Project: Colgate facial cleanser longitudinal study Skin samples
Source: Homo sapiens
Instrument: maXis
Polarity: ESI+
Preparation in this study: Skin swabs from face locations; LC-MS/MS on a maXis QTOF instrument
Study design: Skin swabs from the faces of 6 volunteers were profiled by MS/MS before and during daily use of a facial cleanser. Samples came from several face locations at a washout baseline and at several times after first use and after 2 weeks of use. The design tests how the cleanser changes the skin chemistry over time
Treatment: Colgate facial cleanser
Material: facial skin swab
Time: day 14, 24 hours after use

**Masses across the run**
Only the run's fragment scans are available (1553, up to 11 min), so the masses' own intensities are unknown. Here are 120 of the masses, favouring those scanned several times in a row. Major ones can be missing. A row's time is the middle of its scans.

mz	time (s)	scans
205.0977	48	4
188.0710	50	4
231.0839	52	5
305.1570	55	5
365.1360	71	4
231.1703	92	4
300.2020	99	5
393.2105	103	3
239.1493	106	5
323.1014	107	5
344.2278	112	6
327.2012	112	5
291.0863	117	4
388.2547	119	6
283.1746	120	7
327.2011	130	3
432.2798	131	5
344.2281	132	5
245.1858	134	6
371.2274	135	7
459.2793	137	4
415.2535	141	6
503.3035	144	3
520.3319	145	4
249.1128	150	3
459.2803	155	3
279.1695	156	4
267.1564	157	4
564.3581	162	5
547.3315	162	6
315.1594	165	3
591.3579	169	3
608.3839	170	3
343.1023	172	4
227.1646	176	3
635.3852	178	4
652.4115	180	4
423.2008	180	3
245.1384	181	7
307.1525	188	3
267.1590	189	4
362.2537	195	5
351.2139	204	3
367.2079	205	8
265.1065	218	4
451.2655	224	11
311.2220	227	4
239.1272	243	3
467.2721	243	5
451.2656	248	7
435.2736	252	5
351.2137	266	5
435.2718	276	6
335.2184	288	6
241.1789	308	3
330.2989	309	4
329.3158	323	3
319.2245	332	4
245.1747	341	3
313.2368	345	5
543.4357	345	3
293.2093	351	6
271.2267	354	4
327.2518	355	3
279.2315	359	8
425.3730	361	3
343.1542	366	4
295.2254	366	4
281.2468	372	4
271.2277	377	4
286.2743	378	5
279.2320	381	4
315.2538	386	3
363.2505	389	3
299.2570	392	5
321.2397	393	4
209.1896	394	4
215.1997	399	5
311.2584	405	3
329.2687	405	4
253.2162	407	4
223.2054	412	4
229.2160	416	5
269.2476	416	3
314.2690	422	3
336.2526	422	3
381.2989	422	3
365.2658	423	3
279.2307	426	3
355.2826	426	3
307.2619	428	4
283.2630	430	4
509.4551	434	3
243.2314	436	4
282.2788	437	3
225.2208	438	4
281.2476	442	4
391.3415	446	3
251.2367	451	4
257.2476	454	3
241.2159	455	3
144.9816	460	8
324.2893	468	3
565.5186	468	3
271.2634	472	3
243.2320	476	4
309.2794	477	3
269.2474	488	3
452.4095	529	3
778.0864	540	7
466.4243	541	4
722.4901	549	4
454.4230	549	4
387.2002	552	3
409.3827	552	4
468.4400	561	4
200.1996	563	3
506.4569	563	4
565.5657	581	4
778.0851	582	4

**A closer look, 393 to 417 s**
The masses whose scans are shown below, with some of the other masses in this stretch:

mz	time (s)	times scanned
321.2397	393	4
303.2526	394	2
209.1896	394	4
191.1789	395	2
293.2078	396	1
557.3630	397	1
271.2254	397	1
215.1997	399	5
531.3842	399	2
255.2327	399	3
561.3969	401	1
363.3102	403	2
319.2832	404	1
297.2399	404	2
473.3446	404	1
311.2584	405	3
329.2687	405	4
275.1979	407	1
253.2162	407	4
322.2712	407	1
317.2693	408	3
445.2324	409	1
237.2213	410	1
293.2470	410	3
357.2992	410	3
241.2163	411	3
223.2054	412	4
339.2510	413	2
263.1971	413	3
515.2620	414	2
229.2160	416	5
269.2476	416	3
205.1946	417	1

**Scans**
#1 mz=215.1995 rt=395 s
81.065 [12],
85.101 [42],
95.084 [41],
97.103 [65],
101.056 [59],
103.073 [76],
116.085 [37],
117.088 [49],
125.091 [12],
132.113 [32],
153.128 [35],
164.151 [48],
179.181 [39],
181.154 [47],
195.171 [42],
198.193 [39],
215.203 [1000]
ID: Fragments with one fitting formula: 85.101 C6H13+.

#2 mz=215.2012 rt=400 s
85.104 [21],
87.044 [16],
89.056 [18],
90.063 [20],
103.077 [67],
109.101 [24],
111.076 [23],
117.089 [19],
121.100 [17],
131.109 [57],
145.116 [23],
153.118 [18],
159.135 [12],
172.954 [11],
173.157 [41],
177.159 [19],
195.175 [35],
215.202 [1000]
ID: Likely formula C13H26O2 ([M+H]+, ion C13H27O2+).

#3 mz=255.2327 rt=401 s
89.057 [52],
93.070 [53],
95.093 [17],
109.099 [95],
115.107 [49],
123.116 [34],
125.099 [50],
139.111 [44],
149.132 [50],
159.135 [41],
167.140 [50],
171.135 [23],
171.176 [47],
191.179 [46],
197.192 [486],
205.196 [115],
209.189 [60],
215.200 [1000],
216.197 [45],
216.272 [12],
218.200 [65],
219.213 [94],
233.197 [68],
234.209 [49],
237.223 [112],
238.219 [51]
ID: Likely formula C16H30O2 ([M+H]+, ion C16H31O2+). A better scan would help confirm this. Confidence 0.83.
Peaks:
93.070 C7H9+
139.111 C9H15O+
191.179 C14H23+
205.196 C15H25+
209.189 C14H25O+ (C2H6O lost)
215.200 C13H27O2+ (C3H4 lost)

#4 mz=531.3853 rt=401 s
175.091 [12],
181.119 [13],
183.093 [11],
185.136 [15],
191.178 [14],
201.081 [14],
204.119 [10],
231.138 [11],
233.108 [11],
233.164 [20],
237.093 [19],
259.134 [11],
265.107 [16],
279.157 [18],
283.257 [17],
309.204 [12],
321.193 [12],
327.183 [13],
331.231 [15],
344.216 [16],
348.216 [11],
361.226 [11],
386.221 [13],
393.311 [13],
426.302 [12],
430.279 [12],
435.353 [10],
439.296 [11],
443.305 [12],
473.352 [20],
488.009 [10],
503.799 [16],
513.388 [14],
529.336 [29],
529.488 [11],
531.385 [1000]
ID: Best ion formula, uncertain: C27H56NaO8+. This ion alone may not settle the call.

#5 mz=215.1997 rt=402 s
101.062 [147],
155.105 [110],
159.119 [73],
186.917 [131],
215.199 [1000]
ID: Best ion formula, uncertain: C13H27O2+.

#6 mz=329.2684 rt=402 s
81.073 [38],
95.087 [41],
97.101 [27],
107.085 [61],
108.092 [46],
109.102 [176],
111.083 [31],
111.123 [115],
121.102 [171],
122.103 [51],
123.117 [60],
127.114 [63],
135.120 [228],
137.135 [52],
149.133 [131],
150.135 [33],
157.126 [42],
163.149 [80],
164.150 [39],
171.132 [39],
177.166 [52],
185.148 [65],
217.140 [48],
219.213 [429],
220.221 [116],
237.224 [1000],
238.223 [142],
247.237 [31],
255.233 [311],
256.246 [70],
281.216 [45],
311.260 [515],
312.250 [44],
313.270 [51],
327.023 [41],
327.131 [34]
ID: The ion is C19H37O4+.

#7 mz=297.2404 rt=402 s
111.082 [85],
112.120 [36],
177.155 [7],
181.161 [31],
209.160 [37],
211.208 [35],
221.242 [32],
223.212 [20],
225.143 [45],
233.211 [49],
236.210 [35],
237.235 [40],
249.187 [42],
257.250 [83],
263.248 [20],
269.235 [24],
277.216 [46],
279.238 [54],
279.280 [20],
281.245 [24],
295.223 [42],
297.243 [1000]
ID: The ion is C18H33O3+. A better scan would help confirm this.

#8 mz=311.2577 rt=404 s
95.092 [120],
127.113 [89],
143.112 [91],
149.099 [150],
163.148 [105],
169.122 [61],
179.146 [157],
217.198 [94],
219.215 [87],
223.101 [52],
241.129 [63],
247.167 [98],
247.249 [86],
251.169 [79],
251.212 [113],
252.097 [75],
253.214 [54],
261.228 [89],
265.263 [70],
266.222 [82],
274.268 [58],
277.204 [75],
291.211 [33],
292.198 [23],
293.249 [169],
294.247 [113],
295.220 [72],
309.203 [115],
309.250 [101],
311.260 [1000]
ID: The ion is C19H35O3+.

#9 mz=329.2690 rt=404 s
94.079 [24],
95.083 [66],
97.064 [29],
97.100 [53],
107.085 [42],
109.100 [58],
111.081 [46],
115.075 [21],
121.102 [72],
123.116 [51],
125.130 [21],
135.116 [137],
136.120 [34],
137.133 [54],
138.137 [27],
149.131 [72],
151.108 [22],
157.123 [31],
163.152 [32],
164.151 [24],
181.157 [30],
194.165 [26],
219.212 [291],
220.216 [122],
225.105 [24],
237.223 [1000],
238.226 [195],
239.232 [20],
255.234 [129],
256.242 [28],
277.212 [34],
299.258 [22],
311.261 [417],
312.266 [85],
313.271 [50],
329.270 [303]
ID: Probably MG 16:1, C19H36O4, as [M+H]+. Confidence 0.76.
Peaks:
97.100 C7H13+
107.085 C8H11+
109.100 C8H13+
111.081 C7H11O+
121.102 C9H13+
123.116 C9H15+
135.116 C10H15+
137.133 C10H17+
149.131 C11H17+
219.212 C16H27+
237.223 C16H29O+ (C3H8O3 lost)
329.270 C19H37O4+ (precursor)

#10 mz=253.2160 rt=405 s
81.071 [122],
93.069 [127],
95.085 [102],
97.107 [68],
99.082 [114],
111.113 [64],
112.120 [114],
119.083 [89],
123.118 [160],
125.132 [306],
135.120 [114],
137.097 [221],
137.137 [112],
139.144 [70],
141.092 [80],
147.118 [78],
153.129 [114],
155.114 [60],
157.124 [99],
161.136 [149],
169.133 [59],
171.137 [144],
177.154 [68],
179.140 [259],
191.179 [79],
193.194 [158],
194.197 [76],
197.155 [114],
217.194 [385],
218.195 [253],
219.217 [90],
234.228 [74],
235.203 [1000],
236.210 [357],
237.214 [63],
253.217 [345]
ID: The ion is C16H29O2+. A better scan would help confirm this.

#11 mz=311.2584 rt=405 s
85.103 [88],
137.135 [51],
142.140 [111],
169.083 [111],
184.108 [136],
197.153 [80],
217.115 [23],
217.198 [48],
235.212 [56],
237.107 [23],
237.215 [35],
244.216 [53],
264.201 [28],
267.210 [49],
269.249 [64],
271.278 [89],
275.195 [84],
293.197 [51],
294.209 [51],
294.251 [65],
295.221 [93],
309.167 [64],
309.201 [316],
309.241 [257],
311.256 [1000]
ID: The ion is C19H35O3+. A better scan would help confirm this.

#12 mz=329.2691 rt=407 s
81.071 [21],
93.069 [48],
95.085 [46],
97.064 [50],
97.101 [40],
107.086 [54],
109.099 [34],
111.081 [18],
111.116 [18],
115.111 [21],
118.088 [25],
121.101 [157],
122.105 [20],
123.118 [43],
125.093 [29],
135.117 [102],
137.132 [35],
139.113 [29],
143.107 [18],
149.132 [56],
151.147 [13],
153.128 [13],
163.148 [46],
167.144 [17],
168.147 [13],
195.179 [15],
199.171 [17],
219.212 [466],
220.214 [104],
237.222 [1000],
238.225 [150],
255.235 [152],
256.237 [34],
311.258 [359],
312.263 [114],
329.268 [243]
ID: Probably MG 16:1, C19H36O4, as [M+H]+. Confidence 0.78.
Peaks:
93.069 C7H9+
95.085 C7H11+
97.064 C6H9O+
107.086 C8H11+
121.101 C9H13+
123.118 C9H15+
135.117 C10H15+
149.132 C11H17+
163.148 C12H19+
219.212 C16H27+
237.222 C16H29O+ (C3H8O3 lost)
311.258 C19H35O3+ (H2O lost)
329.268 C19H37O4+ (precursor)

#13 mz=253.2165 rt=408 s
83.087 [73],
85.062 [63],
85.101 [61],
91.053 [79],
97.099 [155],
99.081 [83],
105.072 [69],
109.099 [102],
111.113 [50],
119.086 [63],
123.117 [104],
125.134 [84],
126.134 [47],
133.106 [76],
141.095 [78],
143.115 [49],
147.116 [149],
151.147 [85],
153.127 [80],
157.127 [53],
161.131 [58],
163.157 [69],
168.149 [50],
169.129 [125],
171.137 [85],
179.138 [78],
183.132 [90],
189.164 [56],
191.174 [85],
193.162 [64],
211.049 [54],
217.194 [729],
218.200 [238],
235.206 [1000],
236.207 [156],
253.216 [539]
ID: Likely formula C16H28O2 ([M+H]+, ion C16H29O2+). A better scan would help confirm this. Confidence 0.77.
Peaks:
85.101 C6H13+
99.081 C6H11O+
119.086 C9H11+
123.117 C9H15+
125.134 C9H17+
151.147 C11H19+
153.127 C10H17O+
171.137 C10H19O2+ (C6H10 lost)
189.164 C14H21+
217.194 C16H25+ (2 H2O lost)
235.206 C16H27O+ (H2O lost)
253.216 C16H29O2+ (precursor)

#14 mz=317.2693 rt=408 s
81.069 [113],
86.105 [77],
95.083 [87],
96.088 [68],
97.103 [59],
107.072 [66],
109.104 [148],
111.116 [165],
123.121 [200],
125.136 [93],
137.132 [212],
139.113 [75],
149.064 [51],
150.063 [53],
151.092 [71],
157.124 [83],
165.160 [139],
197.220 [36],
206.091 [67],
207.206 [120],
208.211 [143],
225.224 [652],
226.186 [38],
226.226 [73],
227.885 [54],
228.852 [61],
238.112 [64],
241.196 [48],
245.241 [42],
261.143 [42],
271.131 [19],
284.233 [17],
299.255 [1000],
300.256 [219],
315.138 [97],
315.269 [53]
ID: The ion is C18H37O4+. A better scan would help confirm this. Much of the strong signal is not assigned to this ion.

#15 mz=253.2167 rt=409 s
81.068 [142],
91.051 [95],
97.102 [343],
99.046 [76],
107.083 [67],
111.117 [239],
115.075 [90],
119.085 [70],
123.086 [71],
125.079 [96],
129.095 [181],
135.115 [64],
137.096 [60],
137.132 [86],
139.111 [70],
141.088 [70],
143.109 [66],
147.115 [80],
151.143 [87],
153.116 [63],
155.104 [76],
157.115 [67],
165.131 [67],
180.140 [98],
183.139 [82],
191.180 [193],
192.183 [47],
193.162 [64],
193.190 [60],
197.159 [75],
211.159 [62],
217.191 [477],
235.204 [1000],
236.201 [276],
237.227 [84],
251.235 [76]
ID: Likely formula C16H28O2 ([M+H]+, ion C16H29O2+). Confidence 0.75.
Peaks:
97.102 C7H13+
111.117 C8H15+
115.075 C6H11O2+
119.085 C9H11+
137.096 C9H13O+
137.132 C10H17+
139.111 C9H15O+
183.139 C11H19O2+ (C5H10 lost)
191.180 C14H23+ (C2H6O2 lost)
235.204 C16H27O+ (H2O lost)

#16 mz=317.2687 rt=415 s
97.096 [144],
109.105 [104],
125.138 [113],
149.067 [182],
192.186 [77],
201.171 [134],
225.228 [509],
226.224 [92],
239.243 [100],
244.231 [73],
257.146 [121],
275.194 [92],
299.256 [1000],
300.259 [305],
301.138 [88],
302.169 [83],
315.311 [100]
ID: Likely formula C18H36O4 ([M+H]+, ion C18H37O4+). Much of the strong signal is not assigned to this ion.

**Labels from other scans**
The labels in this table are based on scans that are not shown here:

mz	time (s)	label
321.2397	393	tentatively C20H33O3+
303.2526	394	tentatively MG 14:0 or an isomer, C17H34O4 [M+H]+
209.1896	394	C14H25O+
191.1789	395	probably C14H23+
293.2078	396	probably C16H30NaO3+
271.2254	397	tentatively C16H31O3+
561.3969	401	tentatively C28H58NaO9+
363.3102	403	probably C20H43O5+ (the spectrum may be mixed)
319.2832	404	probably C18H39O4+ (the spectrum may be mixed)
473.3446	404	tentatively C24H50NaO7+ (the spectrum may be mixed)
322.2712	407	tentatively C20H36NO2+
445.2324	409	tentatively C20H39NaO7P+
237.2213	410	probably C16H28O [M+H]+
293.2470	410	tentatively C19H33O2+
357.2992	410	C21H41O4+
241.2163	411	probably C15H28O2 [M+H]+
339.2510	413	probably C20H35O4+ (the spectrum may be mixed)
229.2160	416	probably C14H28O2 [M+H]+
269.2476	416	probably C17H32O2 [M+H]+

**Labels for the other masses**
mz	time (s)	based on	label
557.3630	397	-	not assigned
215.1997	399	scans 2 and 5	probably C13H26O2 [M+H]+
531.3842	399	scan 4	tentatively C27H56NaO8+
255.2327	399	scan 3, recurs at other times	probably C16H30O2 [M+H]+ (perhaps background, or a peak's tail)
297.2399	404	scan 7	probably C18H33O3+
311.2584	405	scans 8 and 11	probably C19H35O3+
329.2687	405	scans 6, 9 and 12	likely MG 16:1, C19H36O4 [M+H]+
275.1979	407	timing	probably [M+Na]+ of the molecule that gives 253.2162 (C16H28O2)
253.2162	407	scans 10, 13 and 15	probably C16H28O2 [M+H]+
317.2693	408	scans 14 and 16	probably C18H36O4 [M+H]+ (the spectrum may be mixed)
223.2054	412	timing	probably [M+H-H2O]+ of the molecule that gives 241.2163 (C15H28O2)
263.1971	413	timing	probably [M+Na]+ of the molecule that gives 241.2163 (C15H28O2)
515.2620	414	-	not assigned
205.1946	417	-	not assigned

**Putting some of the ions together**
- At 407 s, 2 masses probably come from one molecule, C16H28O2: 253.2162 [M+H]+ and 275.1979 [M+Na]+.
- At 411 s, 3 masses probably come from one molecule, C15H28O2: 241.2163 [M+H]+, 263.1971 [M+Na]+ and 223.2054 [M+H-H2O]+.